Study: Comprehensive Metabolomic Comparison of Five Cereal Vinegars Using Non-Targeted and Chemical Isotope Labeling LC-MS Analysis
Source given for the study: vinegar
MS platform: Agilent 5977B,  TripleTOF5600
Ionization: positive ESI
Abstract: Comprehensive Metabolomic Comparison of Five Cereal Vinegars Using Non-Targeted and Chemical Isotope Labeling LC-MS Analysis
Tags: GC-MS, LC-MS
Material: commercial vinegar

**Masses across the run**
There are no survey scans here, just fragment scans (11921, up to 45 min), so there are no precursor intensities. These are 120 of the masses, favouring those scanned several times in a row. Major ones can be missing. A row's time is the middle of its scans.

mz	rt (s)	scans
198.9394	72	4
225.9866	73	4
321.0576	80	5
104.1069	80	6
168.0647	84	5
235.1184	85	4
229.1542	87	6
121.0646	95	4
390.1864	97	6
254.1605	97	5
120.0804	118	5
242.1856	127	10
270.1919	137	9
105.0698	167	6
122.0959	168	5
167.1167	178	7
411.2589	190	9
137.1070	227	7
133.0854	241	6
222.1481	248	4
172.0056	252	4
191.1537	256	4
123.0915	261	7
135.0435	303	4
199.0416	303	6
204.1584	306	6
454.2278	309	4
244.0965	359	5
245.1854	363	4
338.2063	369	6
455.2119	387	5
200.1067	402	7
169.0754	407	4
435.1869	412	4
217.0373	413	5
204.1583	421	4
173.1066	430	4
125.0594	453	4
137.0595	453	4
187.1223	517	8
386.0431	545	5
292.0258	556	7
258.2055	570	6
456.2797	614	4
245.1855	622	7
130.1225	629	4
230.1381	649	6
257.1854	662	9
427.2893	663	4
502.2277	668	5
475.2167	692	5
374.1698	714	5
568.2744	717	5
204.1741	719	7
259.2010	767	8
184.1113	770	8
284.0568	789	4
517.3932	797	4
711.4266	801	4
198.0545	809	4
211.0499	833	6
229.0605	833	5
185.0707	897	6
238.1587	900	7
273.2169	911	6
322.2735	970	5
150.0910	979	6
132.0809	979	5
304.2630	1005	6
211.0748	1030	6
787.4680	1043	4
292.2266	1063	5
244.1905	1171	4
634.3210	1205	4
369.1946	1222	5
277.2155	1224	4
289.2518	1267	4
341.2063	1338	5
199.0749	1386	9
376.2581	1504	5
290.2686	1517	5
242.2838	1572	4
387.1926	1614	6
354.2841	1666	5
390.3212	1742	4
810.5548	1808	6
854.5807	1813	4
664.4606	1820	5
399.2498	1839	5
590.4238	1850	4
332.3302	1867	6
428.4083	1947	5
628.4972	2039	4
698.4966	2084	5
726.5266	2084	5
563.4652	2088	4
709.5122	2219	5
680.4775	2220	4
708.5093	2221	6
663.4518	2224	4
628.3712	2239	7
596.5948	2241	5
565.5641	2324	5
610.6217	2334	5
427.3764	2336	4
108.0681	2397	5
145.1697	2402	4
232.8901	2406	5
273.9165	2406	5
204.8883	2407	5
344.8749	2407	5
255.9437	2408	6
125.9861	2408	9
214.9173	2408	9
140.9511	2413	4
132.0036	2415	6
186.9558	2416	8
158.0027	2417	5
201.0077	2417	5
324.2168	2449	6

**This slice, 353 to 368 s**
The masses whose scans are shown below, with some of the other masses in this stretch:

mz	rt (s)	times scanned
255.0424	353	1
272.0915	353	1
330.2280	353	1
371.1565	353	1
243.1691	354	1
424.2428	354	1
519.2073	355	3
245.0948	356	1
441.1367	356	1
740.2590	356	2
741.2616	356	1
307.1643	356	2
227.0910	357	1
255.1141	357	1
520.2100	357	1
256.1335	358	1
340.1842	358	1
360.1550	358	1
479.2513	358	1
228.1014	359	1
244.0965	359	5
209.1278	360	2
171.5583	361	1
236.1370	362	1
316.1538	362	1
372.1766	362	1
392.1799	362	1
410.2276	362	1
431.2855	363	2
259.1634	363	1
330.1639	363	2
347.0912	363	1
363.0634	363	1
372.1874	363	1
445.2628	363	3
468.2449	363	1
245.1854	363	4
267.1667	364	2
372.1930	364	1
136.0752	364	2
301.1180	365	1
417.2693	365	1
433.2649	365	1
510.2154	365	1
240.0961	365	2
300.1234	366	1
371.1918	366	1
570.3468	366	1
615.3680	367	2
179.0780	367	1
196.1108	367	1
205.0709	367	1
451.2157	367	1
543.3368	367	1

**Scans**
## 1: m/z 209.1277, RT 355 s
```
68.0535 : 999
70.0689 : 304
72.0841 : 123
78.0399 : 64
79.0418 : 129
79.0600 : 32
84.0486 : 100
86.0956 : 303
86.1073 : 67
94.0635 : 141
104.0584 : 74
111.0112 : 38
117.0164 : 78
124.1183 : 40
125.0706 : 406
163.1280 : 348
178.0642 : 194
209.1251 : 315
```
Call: Ion formula probably C11H17N2O2+. Some main peaks are unassigned, so the spectrum may be mixed.

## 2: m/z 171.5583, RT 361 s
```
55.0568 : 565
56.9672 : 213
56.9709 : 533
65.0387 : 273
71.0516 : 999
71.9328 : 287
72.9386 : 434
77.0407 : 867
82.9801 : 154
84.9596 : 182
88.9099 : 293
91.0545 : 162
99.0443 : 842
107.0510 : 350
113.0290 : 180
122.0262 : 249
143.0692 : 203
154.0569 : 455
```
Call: No formula scored well. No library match.

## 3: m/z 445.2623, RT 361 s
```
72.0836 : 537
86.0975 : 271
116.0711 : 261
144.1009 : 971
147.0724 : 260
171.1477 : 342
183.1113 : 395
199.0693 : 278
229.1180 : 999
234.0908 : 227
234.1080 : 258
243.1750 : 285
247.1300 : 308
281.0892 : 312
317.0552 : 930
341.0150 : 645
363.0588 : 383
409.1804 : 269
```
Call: Fragments with one fitting formula: 116.0711 C5H10NO2+, 86.0975 C5H12N+. No formula scored well. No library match.

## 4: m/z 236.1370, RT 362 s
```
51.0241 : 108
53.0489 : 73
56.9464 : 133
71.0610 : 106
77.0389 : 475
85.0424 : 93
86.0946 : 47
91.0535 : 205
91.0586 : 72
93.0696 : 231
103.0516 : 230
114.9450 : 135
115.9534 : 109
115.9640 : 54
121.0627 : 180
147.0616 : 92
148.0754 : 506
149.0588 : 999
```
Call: Ion formula probably C12H18N3O2+. Estimated probability 0.62.
Annotated peaks:
71.0610: C3H7N2+ (C9H11NO2 lost)
77.0389: C6H5+ (C6H13N3O2 lost)
91.0535: C7H7+ (C5H11N3O2 lost)
93.0696: C7H9+ (C5H9N3O2 lost)
121.0627: C6H7N3+•
148.0754: C9H10NO+ (C3H8N2O lost)

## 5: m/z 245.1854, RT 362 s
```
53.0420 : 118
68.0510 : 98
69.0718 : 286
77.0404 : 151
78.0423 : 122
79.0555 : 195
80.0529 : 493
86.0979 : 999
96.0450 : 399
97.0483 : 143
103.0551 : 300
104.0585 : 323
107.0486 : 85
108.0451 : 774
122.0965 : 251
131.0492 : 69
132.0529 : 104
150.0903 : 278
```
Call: C12H25N2O3+; most likely C12H24N2O3 as [M+H]+. No structure assigned. This scan alone may not settle the call. Estimated probability 0.81.
Annotated peaks:
96.0450: C5H6NO+
103.0551: C8H7+
107.0486: C7H7O+
108.0451: C6H6NO+
122.0965: C8H12N+
131.0492: C9H7O+
150.0903: C9H12NO+

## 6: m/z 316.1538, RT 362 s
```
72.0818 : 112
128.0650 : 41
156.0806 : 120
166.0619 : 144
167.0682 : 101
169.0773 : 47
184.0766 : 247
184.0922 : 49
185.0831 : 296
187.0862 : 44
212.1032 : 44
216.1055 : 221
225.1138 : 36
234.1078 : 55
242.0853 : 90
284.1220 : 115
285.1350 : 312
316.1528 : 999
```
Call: Fragments with one fitting formula: 156.0806 C11H10N+, 72.0818 C4H10N+. No formula scored well. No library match.

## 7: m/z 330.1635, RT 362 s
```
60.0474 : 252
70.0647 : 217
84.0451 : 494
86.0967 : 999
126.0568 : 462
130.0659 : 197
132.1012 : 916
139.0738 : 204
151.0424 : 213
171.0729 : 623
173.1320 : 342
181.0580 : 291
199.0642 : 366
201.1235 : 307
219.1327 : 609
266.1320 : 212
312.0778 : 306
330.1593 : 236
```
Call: Ion formula probably C14H24N3O6+. This scan alone may not settle the call. Estimated probability 0.70.
Annotated peaks:
70.0647: C4H8N+
84.0451: C4H6NO+
86.0967: C5H12N+
130.0659: C9H8N+
132.1012: C6H14NO2+ (C8H10N2O4 lost)
139.0738: C6H9N3O+•
173.1320: C13H17+ (CH7N3O6 lost)
199.0642: C12H9NO2+•
201.1235: C9H17N2O3+ (C5H7NO3 lost)
219.1327: C9H19N2O4+ (C5H5NO2 lost)

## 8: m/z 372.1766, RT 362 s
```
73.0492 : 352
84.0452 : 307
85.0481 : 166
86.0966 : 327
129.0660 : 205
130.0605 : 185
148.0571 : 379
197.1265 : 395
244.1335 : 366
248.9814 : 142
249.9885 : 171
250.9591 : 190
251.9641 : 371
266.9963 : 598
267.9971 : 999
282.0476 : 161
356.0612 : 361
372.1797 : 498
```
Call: Fragments with one fitting formula: 86.0966 C5H12N+, 84.0452 C4H6NO+. No formula scored well. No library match.

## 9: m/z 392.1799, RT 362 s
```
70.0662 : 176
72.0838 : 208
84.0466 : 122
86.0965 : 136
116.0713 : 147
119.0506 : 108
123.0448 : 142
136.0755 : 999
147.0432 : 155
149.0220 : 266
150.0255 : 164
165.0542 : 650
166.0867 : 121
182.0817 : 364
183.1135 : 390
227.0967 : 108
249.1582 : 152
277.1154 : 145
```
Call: Ion formula C19H26N3O6+; adduct and structure open. Estimated probability 0.91.
Annotated peaks:
70.0662: C4H8N+
86.0965: C5H12N+
116.0713: C5H10NO2+
123.0448: C7H7O2+
136.0755: C8H10NO+
165.0542: C9H9O3+
166.0867: C9H12NO2+
182.0817: C9H12NO3+
183.1135: C9H15N2O2+
249.1582: C14H21N2O2+ (C5H5NO4 lost)

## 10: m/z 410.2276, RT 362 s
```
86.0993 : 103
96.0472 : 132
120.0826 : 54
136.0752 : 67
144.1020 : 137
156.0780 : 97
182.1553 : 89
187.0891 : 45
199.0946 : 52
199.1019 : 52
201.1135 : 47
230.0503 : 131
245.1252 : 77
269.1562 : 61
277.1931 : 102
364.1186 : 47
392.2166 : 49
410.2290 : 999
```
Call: Neutral losses: H2O to 392.2166. No formula scored well. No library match.

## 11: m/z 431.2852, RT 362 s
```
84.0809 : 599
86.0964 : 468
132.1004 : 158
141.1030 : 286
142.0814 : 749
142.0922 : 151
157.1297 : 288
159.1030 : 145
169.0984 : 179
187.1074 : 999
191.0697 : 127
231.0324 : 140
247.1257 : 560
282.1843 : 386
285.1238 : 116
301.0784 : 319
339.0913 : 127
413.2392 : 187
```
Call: Fragments with one fitting formula: 141.1030 C7H13N2O+, 86.0964 C5H12N+, 84.0809 C5H10N+. No formula scored well. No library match.

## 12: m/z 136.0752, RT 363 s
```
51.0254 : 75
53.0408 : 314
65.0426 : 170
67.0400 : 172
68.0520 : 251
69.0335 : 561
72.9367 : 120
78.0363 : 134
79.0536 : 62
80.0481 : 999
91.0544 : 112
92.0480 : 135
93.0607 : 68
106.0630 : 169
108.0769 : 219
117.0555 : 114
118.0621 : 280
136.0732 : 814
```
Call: Neutral losses: CH3NO to 91.0544. Fragments with one fitting formula: 91.0544 C7H7+, 79.0536 C6H7+. No formula scored well. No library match.

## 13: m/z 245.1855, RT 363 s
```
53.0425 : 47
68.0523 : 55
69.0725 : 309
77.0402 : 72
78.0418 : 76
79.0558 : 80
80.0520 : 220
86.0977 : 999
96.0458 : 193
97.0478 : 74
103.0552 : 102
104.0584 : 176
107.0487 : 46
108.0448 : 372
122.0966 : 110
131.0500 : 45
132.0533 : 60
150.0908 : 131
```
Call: Ion formula C12H25N2O3+; adduct and structure open. This scan alone may not settle the call.

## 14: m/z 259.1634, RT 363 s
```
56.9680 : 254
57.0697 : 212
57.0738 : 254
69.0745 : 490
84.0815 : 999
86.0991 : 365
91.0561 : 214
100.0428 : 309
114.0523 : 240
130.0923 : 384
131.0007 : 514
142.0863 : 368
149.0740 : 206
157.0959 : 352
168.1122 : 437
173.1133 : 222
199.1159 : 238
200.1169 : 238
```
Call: Ion formula probably C12H23N2O4+.

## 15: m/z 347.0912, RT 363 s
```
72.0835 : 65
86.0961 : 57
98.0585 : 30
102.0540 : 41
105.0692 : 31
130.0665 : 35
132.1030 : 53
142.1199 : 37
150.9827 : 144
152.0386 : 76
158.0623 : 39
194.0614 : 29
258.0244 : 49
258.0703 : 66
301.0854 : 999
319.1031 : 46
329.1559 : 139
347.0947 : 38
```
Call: Neutral losses: CH2O2 to 301.0854. Fragments with one fitting formula: 132.1030 C6H14NO2+, 86.0961 C5H12N+. No formula scored well. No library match.

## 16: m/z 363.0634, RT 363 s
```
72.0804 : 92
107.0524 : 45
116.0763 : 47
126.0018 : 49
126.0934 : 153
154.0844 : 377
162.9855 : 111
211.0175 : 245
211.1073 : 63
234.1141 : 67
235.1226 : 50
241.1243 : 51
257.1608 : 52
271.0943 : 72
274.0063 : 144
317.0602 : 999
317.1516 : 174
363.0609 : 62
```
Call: Neutral losses: CH2O2 to 317.0602. Fragments with one fitting formula: 72.0804 C4H10N+. No formula scored well. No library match.

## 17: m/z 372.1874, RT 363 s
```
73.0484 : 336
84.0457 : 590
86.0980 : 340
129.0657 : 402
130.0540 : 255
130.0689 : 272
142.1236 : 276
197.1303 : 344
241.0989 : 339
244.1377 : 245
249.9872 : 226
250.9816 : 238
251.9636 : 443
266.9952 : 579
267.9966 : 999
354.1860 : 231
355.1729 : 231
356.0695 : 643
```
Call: Fragments with one fitting formula: 142.1236 C8H16NO+, 129.0657 C5H9N2O2+. No formula scored well. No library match.

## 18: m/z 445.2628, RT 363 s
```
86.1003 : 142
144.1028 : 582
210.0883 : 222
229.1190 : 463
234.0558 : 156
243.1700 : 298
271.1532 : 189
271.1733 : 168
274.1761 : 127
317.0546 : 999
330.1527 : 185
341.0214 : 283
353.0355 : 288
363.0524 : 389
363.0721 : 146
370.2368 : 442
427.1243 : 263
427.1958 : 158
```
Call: Fragments with one fitting formula: 144.1028 C7H14NO2+. No formula scored well. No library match.

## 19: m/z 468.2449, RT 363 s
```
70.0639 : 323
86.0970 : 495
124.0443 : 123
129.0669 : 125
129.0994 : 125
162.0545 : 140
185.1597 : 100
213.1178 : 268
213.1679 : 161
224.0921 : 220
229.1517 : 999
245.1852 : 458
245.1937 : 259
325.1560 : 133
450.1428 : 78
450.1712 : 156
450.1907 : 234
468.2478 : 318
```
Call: Ion formula probably C21H34N5O7+. This scan alone may not settle the call.

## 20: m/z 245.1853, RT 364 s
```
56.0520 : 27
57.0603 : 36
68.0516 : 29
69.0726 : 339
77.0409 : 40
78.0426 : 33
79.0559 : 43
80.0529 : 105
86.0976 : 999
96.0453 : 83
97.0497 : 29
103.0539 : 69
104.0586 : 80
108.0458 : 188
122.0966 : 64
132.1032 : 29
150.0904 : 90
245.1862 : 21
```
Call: Ion formula C12H25N2O3+; adduct and structure open. Estimated probability 0.97. Class: Carboxylic acids and derivatives. May be an in-source fragment.
Annotated peaks:
86.0976: C5H12N+ (C7H13NO3 lost)
96.0453: C5H6NO+
103.0539: C8H7+
122.0966: C8H12N+
150.0904: C9H12NO+
245.1862: C12H25N2O3+ precursor

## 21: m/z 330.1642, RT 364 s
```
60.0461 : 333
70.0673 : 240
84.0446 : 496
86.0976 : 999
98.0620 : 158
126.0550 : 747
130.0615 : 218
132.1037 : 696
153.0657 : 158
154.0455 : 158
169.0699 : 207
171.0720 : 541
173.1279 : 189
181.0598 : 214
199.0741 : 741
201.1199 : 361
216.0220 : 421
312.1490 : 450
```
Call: Ion formula probably C14H24N3O6+. Estimated probability 0.69.
Ranked candidates for C14H23N3O6 [M+H]+:
Leu-FMDP, COC(=O)C=CC(=O)NCC(N)C(=O)NC(CC(C)C)C(=O)O: 13%
not listed: 87%
Annotated peaks:
84.0446: C4H6NO+
86.0976: C5H12N+
126.0550: C6H8NO2+
130.0615: C4H8N3O2+
153.0657: C7H9N2O2+ (C7H15NO4 lost)
169.0699: C5H13O6+ (C9H11N3 lost)
173.1279: C8H17N2O2+ (C6H7NO4 lost)
181.0598: C8H9N2O3+ (C6H15NO3 lost)

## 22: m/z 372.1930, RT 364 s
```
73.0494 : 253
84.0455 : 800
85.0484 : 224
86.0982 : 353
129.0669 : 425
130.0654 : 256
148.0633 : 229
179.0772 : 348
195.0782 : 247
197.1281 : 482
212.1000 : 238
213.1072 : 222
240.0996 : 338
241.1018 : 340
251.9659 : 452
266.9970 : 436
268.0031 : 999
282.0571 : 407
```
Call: Fragments with one fitting formula: 130.0654 C9H8N+, 84.0455 C4H6NO+. No formula scored well. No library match.

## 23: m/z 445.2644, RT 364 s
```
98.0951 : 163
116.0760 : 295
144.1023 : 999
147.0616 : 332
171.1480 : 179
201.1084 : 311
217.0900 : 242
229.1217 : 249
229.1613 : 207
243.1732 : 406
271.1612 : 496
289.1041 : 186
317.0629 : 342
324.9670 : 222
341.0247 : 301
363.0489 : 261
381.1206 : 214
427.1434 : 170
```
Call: No formula scored well. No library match.

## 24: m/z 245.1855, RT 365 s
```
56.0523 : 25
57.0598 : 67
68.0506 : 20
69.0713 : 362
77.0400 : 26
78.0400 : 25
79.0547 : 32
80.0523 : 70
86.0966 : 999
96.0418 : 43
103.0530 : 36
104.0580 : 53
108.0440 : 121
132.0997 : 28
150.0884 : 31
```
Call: C12H25N2O3+; most likely C12H24N2O3 as [M+H]+. No structure assigned. Estimated probability 0.81. Class: Carboxylic acids and derivatives. This scan alone may not settle the call.
Annotated peaks:
86.0966: C5H12N+ (C7H13NO3 lost)
108.0440: C6H6NO+

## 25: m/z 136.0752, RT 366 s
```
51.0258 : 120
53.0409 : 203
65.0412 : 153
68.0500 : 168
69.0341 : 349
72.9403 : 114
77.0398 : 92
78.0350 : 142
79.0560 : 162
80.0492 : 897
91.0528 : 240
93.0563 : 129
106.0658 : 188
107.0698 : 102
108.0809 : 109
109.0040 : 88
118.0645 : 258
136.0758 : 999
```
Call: Ion formula C8H10NO+; adduct and structure open. May be an in-source fragment. Estimated probability 1.00.
Annotated peaks:
68.0500: C4H6N+ (C4H4O lost)
69.0341: C4H5O+ (C4H5N lost)
78.0350: C5H4N+ (C3H6O lost)
80.0492: C5H6N+ (C3H4O lost)
93.0563: C6H7N+•
106.0658: C7H8N+ (CH2O lost)
108.0809: C7H10N+ (CO lost)
118.0645: C8H8N+ (H2O lost)
136.0758: C8H10NO+ precursor

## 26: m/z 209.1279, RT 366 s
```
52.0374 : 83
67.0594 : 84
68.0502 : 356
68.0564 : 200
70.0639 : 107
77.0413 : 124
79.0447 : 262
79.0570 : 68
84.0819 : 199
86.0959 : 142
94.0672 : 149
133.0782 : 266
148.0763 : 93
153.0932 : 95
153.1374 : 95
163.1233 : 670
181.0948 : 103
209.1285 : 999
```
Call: Ion formula C11H17N2O2+; adduct and structure open.

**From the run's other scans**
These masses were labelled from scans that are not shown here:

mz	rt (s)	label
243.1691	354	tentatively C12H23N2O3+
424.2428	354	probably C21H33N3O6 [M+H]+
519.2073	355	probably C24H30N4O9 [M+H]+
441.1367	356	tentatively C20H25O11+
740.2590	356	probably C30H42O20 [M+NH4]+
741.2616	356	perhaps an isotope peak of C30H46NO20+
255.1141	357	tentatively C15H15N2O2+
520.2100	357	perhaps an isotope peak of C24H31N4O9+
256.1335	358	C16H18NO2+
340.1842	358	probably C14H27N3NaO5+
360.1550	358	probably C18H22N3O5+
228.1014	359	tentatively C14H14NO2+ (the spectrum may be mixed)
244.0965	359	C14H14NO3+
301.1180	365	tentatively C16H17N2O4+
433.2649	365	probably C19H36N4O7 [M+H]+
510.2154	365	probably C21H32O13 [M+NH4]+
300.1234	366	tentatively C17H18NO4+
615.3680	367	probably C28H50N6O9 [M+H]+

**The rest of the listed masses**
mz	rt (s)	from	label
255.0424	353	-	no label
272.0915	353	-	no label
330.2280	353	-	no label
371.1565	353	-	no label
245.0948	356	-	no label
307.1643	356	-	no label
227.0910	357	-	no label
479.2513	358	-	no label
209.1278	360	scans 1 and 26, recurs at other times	tentatively C11H17N2O2+ (the spectrum may be mixed) (perhaps background, or a peak's tail)
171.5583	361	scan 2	no label
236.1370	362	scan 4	tentatively C12H18N3O2+
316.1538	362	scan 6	no label
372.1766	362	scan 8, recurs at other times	no label (perhaps background, or a peak's tail)
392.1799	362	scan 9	C19H26N3O6+
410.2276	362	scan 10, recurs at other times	no label (perhaps background, or a peak's tail)
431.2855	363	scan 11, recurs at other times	no label (perhaps background, or a peak's tail)
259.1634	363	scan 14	tentatively C12H23N2O4+
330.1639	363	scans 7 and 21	tentatively C14H24N3O6+
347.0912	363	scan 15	no label
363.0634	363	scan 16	no label
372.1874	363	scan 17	no label
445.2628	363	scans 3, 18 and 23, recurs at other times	no label (perhaps background, or a peak's tail)
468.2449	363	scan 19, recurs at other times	tentatively C21H34N5O7+ (perhaps background, or a peak's tail)
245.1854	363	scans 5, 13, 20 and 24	probably C12H24N2O3 [M+H]+
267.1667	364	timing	probably [M+Na]+ of the molecule that gives 245.1854 (C12H24N2O3)
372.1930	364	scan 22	no label
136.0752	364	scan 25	C8H10NO+
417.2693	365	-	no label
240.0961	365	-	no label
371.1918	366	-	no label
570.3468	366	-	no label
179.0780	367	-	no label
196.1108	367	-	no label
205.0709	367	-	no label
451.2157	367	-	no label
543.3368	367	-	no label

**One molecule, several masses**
- At 363 s, 2 masses probably come from one molecule, C12H24N2O3: 245.1854 [M+H]+ and 267.1667 [M+Na]+.